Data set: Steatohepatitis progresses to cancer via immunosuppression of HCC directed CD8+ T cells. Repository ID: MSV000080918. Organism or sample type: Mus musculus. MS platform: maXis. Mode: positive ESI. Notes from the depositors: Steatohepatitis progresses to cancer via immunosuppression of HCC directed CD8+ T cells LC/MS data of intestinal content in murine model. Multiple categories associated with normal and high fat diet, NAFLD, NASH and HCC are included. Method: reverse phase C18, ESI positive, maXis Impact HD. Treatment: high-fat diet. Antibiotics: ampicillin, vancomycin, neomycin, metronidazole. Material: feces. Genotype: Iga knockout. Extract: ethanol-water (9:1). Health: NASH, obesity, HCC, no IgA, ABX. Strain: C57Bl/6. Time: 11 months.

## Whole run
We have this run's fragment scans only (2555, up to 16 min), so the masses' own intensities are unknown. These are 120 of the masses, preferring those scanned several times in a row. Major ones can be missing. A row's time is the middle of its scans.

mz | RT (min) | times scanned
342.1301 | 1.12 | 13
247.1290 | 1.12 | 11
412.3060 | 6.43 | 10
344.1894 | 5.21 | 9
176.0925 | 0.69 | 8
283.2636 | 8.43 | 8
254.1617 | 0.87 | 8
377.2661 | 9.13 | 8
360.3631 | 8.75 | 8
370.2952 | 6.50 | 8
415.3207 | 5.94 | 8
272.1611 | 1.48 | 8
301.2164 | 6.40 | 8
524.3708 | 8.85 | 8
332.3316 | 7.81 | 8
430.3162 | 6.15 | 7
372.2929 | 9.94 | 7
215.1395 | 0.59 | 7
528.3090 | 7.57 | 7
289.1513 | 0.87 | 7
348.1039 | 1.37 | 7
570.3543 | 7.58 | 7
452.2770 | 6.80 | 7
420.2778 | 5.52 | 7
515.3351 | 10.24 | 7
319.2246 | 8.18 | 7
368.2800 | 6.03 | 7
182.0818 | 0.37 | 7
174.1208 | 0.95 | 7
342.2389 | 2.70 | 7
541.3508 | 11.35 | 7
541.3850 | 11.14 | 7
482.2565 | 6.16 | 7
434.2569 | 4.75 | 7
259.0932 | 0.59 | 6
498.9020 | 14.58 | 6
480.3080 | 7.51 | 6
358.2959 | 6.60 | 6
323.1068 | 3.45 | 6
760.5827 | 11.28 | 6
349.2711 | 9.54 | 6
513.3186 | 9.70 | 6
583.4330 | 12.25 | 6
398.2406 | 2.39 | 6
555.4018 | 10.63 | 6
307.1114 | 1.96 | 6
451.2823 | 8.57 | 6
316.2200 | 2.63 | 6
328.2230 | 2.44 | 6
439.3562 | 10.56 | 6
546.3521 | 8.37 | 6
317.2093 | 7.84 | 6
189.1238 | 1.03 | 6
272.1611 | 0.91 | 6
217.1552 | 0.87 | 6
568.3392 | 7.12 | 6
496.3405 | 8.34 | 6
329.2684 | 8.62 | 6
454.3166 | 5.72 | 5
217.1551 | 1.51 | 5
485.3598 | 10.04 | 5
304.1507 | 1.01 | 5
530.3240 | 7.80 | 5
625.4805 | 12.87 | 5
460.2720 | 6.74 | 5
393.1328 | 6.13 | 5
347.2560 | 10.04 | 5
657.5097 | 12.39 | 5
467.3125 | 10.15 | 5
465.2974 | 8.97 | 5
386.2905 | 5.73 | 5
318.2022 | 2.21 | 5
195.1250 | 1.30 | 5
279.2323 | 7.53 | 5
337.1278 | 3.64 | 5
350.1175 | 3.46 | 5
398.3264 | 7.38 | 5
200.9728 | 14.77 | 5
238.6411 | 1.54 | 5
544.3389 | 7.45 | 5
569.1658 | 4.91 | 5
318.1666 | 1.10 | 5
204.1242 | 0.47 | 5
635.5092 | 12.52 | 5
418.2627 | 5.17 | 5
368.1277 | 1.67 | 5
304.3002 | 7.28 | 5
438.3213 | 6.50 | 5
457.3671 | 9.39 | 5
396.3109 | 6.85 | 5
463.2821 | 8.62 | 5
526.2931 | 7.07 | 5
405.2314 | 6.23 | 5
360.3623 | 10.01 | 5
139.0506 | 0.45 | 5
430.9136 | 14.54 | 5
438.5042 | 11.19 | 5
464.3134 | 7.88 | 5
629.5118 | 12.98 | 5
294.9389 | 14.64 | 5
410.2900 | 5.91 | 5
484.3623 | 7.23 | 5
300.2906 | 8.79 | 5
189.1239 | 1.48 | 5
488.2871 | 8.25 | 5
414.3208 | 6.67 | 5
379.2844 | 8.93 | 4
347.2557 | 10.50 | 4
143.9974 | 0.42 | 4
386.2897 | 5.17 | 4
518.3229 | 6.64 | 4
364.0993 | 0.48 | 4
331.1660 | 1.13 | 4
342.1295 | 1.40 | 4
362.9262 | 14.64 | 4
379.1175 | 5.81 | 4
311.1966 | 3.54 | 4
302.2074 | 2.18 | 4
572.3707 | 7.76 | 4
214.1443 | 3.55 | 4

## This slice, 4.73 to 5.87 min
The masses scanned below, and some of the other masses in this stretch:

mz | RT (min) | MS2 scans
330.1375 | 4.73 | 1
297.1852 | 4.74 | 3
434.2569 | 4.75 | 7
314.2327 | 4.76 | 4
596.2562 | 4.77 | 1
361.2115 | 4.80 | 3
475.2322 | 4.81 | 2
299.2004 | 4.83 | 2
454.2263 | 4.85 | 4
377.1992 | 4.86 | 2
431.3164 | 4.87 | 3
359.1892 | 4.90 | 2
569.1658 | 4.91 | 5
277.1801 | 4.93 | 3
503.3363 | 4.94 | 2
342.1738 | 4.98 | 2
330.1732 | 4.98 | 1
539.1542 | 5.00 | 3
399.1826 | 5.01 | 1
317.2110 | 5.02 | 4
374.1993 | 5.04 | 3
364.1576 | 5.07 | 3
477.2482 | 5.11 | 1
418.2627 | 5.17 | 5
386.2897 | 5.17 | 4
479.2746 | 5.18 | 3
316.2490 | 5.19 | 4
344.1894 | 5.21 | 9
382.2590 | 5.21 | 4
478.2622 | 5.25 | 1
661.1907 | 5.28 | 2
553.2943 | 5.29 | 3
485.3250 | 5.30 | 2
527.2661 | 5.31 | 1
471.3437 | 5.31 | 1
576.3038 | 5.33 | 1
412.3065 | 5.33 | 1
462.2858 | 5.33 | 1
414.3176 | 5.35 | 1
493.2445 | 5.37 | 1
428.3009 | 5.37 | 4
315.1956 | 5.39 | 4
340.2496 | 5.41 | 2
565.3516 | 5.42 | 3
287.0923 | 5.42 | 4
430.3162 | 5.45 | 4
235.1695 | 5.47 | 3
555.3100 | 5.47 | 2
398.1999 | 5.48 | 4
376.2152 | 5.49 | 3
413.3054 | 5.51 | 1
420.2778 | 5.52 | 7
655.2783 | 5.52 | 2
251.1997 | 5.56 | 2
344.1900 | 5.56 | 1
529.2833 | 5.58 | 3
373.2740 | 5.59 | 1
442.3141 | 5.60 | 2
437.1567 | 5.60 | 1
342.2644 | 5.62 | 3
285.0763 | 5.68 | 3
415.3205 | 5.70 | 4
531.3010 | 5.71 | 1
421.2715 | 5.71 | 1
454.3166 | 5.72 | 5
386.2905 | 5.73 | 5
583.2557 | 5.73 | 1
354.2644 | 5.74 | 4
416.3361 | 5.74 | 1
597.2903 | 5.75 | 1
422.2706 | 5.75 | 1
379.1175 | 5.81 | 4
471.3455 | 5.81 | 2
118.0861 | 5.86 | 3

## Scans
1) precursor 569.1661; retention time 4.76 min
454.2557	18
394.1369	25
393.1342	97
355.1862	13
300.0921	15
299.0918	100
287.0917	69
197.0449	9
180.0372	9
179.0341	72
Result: Likely formula C29H28O12 ([M+H]+, ion C29H29O12+). (p = 0.94).
Peak formulas, by exact mass: 393.1342: C23H21O6+; 299.0918: C17H15O5+; 287.0917: C16H15O5+; 197.0449: C9H9O5+; 179.0341: C9H7O4+

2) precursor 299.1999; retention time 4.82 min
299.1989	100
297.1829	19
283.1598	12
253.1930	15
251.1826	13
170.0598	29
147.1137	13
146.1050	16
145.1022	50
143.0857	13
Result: Ion formula probably C20H27O2+.

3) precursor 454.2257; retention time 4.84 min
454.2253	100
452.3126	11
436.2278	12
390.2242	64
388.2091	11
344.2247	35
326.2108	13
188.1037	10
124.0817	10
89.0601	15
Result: Low-mass fragments fit 89.0601 C4H9O2+. No confident formula. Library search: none.

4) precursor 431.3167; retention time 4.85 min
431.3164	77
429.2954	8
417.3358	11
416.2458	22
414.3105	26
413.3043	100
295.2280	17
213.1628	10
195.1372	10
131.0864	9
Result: The ion is C27H43O4+. (p = 0.93).
Peak formulas, by exact mass: 431.3164: precursor; 413.3043: C27H41O3+; 295.2280: C18H31O3+; 213.1628: C16H21+; 195.1372: C12H19O2+; 131.0864: C10H11+

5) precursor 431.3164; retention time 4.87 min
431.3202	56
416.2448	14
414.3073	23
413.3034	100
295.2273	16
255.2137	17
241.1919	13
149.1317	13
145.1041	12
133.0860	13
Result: The ion is C27H43O4+. (p = 0.96).
Peak formulas, by exact mass: 431.3202: precursor; 413.3034: C27H41O3+; 295.2273: C18H31O3+; 149.1317: C11H17+

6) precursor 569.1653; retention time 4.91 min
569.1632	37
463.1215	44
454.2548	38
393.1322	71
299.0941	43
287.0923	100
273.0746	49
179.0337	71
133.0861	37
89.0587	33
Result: Mass differences fit C6H8O6 to 393.1322. Low-mass fragments fit 89.0587 C4H9O2+. No confident formula. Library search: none.

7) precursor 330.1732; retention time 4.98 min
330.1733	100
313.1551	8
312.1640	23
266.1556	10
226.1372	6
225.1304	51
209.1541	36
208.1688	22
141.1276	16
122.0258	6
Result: Likely formula C16H27NO4S ([M+H]+, ion C16H28NO4S+). (p = 0.91). Class: Carboxylic acids and derivatives.
Peak formulas, by exact mass: 330.1733: precursor; 312.1640: C16H26NO3S+; 225.1304: C13H21OS+; 209.1541: C13H21O2+; 208.1688: C13H22NO+; 141.1276: C9H17O+; 122.0258: C3H8NO2S+

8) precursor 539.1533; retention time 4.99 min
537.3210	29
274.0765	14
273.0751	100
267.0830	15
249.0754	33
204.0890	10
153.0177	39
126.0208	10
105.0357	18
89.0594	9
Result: Likely formula C28H26O11 ([M+H]+, ion C28H27O11+). (p = 0.91). Class: Flavonoids.
Peak formulas, by exact mass: 273.0751: C15H13O5+; 267.0830: C20H11O+; 249.0754: C13H13O5+; 153.0177: C7H5O4+; 89.0594: C4H9O2+
Possible structures for C28H26O11 [M+H]+ (probability): O=C(OCC1OC(Oc2cc(O)c3c(c2)OC(c2ccc(O)cc2)CC3=O)C(O)C(O)C1O)c1ccccc1 (0.50); none of these (0.50)

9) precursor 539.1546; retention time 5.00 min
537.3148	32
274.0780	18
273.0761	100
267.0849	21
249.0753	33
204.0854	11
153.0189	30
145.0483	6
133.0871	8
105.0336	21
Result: Likely formula C28H26O11 ([M+H]+, ion C28H27O11+). (p = 0.93). Class: Flavonoids.
Peak formulas, by exact mass: 273.0761: C15H13O5+; 267.0849: C13H15O6+; 249.0753: C13H13O5+; 153.0189: C7H5O4+; 145.0483: C6H9O4+; 133.0871: C6H13O3+; 105.0336: C7H5O+
Possible structures for C28H26O11 [M+H]+ (probability): O=C(OCC1OC(Oc2cc(O)c3c(c2)OC(c2ccc(O)cc2)CC3=O)C(O)C(O)C1O)c1ccccc1 (0.50); none of these (0.50)

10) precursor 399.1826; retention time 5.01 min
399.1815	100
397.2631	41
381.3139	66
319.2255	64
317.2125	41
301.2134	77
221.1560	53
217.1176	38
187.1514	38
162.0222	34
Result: Ion formula probably C18H32NaO6S+. A better scan would help confirm this.

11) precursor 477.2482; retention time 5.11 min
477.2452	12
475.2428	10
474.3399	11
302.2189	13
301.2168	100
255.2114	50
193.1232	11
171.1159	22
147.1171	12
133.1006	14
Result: Ion formula probably C26H37O8+. (p = 0.81).
Peak formulas, by exact mass: 477.2452: precursor; 301.2168: C20H29O2+; 255.2114: C19H27+; 193.1232: C12H17O2+; 171.1159: C13H15+; 147.1171: C11H15+; 133.1006: C10H13+

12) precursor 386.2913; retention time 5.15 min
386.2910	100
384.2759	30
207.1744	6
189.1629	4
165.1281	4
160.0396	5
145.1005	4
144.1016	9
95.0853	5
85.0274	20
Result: CAR 14:1;O, C21H39NO5, [M+H]+; acylcarnitine by its class-specific fragments. Only the carbons, unsaturation and extra oxygens of the chain are known.
Peak formulas, by exact mass: 386.2910: precursor; 207.1744: C14H23O+; 189.1629: C14H21+; 165.1281: C11H17O+; 145.1005: C11H13+; 144.1016: C7H14NO2+; 95.0853: C7H11+; 85.0274: C4H5O2+

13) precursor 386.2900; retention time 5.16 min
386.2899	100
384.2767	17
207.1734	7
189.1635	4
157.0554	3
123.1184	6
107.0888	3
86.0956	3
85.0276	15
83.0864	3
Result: Level 3: CAR 14:1;O | C21H39NO5 | [M+H]+.
Peak formulas, by exact mass: 386.2899: precursor; 207.1734: C14H23O+; 189.1635: C14H21+; 123.1184: C9H15+; 86.0956: C5H12N+; 85.0276: C4H5O2+; 83.0864: C6H11+

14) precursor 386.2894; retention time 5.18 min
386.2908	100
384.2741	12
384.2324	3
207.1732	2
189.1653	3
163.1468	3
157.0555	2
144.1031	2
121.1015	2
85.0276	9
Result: Lipid: CAR 14:1;O (C21H39NO5, [M+H]+).
Peak formulas, by exact mass: 386.2908: precursor; 207.1732: C14H23O+; 189.1653: C14H21+; 144.1031: C7H14NO2+; 121.1015: C9H13+; 85.0276: C4H5O2+

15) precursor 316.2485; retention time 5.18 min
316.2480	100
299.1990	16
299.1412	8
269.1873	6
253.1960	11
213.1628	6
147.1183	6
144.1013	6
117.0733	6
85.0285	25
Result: Ion formula probably C17H34NO4+.

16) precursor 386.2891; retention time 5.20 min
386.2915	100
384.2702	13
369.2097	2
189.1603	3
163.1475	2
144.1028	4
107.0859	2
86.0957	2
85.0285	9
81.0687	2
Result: Lipid: CAR 14:1;O (C21H39NO5, [M+H]+).
Peak formulas, by exact mass: 386.2915: precursor; 163.1475: C12H19+; 144.1028: C7H14NO2+; 107.0859: C8H11+; 86.0957: C5H12N+; 85.0285: C4H5O2+; 81.0687: C6H9+

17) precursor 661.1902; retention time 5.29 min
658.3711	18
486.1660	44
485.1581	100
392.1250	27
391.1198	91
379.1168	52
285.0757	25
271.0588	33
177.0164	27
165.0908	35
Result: Mass differences fit C6H8O6 to 485.1581. No confident formula. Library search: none.

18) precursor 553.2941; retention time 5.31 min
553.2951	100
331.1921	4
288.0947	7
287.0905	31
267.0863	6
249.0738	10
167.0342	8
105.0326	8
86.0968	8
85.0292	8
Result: Low-mass fragments fit 86.0968 C5H12N+, 85.0292 C4H5O2+. No confident formula. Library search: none.

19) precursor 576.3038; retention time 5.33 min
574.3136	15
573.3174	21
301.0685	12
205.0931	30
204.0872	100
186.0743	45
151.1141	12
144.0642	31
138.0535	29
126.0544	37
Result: Ion formula probably C27H46NO12+. (p = 0.60).
Peak formulas, by exact mass: 301.0685: C16H13O6+; 204.0872: C8H14NO5+; 126.0544: C6H8NO2+

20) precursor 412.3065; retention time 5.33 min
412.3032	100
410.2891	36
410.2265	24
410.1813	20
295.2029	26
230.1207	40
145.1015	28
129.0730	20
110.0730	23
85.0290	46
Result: Ion formula probably C23H42NO5+.

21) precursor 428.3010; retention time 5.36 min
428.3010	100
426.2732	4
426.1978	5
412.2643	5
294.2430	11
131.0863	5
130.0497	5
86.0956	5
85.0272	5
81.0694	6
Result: [M+H]+ of CAR 16:2;O2, C23H41NO6 (rule-based lipid annotation).
Peak formulas, by exact mass: 428.3010: precursor; 294.2430: C18H32NO2+; 131.0863: C10H11+; 130.0497: C5H8NO3+; 86.0956: C5H12N+; 85.0272: C4H5O2+; 81.0694: C6H9+

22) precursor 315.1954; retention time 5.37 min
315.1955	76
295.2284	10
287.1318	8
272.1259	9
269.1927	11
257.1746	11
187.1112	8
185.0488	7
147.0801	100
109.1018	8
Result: Likely formula C20H26O3 ([M+H]+, ion C20H27O3+). (p = 0.83).
Peak formulas, by exact mass: 315.1955: precursor; 269.1927: C19H25O+; 187.1112: C13H15O+; 147.0801: C10H11O+; 109.1018: C8H13+

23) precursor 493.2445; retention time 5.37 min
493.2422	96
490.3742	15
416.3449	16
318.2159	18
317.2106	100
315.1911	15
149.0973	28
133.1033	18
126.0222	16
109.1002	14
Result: Ion formula probably C26H37O9+. (p = 0.60).
Peak formulas, by exact mass: 493.2422: precursor; 317.2106: C20H29O3+; 149.0973: C10H13O+; 109.1002: C8H13+

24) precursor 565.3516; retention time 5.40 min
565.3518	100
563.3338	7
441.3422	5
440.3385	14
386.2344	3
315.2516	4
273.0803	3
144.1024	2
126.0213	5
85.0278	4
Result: Likely formula C27H52N2O8S ([M+H]+, ion C27H53N2O8S+). (p = 0.90). Class: Fatty Acyls.
Peak formulas, by exact mass: 565.3518: precursor; 440.3385: C25H46NO5+; 386.2344: C20H36NO4S+; 315.2516: C18H35O4+; 273.0803: C12H17O5S+; 144.1024: C7H14NO2+; 126.0213: C2H8NO3S+; 85.0278: C4H5O2+
Possible structures for C27H52N2O8S [M+H]+ (probability): C[N+](C)(C)CC(CC(=O)[O-])OC(=O)CCCCCCCCCCCCCCCCC(=O)NCCS(=O)(=O)O (in silico) (0.22); none of these (0.78)

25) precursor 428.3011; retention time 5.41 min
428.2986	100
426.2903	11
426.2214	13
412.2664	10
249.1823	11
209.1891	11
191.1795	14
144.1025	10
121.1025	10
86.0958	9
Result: Level 3: CAR 16:2;O2 | C23H41NO6 | [M+H]+.
Peak formulas, by exact mass: 428.2986: precursor; 412.2664: C22H38NO6+; 209.1891: C14H25O+; 191.1795: C14H23+; 144.1025: C7H14NO2+; 121.1025: C9H13+; 86.0958: C5H12N+

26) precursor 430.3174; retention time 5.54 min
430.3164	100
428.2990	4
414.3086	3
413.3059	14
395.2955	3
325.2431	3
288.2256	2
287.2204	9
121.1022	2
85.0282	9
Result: acylcarnitine; CAR 16:1;O2; C23H43NO6; [M+H]+.
Peak formulas, by exact mass: 430.3164: precursor; 287.2204: C16H31O4+; 121.1022: C9H13+; 85.0282: C4H5O2+

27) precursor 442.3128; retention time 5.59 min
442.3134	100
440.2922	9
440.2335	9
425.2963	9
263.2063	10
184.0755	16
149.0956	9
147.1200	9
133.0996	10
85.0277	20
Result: No confident formula. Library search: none.

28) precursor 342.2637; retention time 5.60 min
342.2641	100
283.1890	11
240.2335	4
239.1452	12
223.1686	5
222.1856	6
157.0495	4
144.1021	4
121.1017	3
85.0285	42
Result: Lipid: CAR 12:1 (C19H35NO4, [M+H]+).
Peak formulas, by exact mass: 342.2641: precursor; 283.1890: C16H27O4+; 240.2335: C15H30NO+; 223.1686: C14H23O2+; 222.1856: C14H24NO+; 157.0495: C7H9O4+; 144.1021: C7H14NO2+; 121.1017: C9H13+; 85.0285: C4H5O2+

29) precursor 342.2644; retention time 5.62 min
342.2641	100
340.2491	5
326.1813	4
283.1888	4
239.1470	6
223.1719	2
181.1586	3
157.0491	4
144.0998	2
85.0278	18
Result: The ion is C19H36NO4+. (p = 0.96). Class: Fatty Acyls.
Peak formulas, by exact mass: 342.2641: precursor; 283.1888: C16H27O4+; 181.1586: C12H21O+; 157.0491: C7H9O4+; 85.0278: C4H5O2+

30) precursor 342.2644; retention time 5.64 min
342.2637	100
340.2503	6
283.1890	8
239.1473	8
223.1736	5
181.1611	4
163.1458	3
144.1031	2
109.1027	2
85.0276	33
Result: CAR 12:1, C19H35NO4, [M+H]+; acylcarnitine by its class-specific fragments.
Peak formulas, by exact mass: 342.2637: precursor; 283.1890: C16H27O4+; 144.1031: C7H14NO2+; 109.1027: C8H13+; 85.0276: C4H5O2+

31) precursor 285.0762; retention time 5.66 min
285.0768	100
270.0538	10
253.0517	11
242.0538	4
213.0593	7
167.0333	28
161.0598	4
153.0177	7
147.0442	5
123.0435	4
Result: The ion is C16H13O5+. (p = 0.99).
Peak formulas, by exact mass: 285.0768: precursor; 253.0517: C15H9O4+; 167.0333: C8H7O4+; 161.0598: C10H9O2+; 153.0177: C7H5O4+; 147.0442: C9H7O2+; 123.0435: C7H7O2+

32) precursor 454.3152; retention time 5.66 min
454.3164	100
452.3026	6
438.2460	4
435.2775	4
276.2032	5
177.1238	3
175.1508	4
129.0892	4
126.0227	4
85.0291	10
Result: Low-mass fragments fit 85.0291 C4H5O2+. No confident formula. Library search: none.

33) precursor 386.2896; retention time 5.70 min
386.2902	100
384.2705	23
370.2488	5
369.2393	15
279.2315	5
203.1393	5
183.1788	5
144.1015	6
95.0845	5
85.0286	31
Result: [M+H]+ of CAR 14:1;O, C21H39NO5 (rule-based lipid annotation).
Peak formulas, by exact mass: 386.2902: precursor; 279.2315: C18H31O2+; 144.1015: C7H14NO2+; 95.0845: C7H11+; 85.0286: C4H5O2+

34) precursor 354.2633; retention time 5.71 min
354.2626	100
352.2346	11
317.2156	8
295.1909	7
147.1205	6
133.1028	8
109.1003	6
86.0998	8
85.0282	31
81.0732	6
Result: Ion formula probably C20H36NO4+.

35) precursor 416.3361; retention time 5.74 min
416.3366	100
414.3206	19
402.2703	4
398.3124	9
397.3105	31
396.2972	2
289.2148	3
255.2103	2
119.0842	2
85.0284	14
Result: Lipid: CAR 16:0;O (C23H45NO5, [M+H]+).
Peak formulas, by exact mass: 416.3366: precursor; 85.0284: C4H5O2+

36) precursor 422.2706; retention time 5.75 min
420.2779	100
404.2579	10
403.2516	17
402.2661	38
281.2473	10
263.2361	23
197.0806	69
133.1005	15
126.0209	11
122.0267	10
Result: Mass differences fit H2O to 404.2579, HF to 402.2661. No confident formula. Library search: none.

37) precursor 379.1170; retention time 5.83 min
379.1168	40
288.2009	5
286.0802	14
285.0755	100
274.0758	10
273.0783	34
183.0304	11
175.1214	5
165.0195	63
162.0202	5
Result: Likely formula C22H18O6 ([M+H]+, ion C22H19O6+). (p = 0.95). Class: Diarylheptanoids.
Peak formulas, by exact mass: 379.1168: precursor; 285.0755: C16H13O5+; 273.0783: C15H13O5+; 183.0304: C8H7O5+; 165.0195: C8H5O4+
Possible structures for C22H18O6 [M+H]+ (probability): Phelligrin A, O=C1CC(c2ccc(O)cc2)Oc2cc(O)c(Cc3ccccc3O)c(O)c21 (0.13); O=C1CC(c2ccc(O)cc2)Oc2c(Cc3ccccc3O)c(O)cc(O)c21 (in silico) (0.04); none of these (0.83)

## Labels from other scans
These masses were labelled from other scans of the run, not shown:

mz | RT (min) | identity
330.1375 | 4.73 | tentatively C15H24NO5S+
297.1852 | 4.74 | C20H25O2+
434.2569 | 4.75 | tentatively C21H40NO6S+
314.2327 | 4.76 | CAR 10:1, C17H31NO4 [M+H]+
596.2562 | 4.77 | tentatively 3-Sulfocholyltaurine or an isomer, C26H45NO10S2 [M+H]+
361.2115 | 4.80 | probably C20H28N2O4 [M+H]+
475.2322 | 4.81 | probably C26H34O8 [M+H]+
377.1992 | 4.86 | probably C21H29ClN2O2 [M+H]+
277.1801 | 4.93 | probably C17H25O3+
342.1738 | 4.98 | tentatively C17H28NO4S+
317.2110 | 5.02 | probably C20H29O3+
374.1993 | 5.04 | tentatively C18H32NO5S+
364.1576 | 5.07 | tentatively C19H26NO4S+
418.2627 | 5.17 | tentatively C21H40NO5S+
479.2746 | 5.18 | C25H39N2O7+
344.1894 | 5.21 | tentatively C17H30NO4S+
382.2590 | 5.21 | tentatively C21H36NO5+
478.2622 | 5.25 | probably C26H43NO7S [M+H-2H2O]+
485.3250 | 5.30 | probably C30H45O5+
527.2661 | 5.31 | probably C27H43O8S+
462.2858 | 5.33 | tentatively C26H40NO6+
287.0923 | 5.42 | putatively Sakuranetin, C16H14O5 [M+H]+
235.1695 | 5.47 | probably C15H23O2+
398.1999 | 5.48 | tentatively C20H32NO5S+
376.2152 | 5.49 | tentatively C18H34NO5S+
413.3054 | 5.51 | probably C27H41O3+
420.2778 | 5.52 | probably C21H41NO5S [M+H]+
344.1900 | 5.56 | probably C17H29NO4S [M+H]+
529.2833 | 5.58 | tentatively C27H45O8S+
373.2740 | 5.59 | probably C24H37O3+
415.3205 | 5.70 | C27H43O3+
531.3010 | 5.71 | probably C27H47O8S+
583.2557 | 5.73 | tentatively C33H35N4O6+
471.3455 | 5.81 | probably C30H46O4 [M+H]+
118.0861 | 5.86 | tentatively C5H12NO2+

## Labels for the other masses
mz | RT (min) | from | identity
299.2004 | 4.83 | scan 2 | tentatively C20H27O2+
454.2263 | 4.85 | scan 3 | unlabelled
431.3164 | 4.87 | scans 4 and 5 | C27H43O4+
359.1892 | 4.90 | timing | probably [M+H-H2O]+ of the molecule that gives 377.1992 (C21H29ClN2O2)
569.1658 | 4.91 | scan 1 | probably C29H28O12 [M+H]+
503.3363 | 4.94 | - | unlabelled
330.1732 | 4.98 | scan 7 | probably C16H27NO4S [M+H]+
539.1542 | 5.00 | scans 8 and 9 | probably C28H26O11 [M+H]+
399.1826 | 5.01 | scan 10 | tentatively C18H32NaO6S+
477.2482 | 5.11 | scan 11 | tentatively C26H37O8+
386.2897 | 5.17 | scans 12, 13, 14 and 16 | CAR 14:1;O, C21H39NO5 [M+H]+
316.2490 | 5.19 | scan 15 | tentatively C17H34NO4+
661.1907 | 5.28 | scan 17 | unlabelled
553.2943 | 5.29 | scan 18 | unlabelled
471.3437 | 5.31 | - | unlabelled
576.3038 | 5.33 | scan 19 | tentatively C27H46NO12+
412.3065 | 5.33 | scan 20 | tentatively C23H42NO5+
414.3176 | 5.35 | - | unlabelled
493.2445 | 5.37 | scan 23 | tentatively C26H37O9+
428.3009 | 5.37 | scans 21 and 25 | CAR 16:2;O2, C23H41NO6 [M+H]+
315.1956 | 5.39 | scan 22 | probably C20H26O3 [M+H]+
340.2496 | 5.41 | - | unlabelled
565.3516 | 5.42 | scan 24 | probably C27H52N2O8S [M+H]+
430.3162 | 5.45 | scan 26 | CAR 16:1;O2, C23H43NO6 [M+H]+
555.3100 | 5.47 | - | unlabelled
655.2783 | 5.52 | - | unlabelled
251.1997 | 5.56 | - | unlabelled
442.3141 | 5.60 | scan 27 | unlabelled
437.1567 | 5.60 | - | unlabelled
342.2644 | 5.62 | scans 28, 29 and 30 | CAR 12:1, C19H35NO4 [M+H]+
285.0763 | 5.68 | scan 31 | C16H13O5+
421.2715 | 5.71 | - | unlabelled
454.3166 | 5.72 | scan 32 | unlabelled
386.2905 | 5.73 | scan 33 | CAR 14:1;O, C21H39NO5 [M+H]+
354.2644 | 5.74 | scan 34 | tentatively C20H36NO4+
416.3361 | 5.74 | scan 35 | CAR 16:0;O, C23H45NO5 [M+H]+
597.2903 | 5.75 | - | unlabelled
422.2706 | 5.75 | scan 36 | unlabelled
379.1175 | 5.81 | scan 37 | probably C22H18O6 [M+H]+

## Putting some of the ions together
- At 4.86 min, 2 masses probably come from one molecule, C21H29ClN2O2: 377.1992 [M+H]+ and 359.1892 [M+H-H2O]+.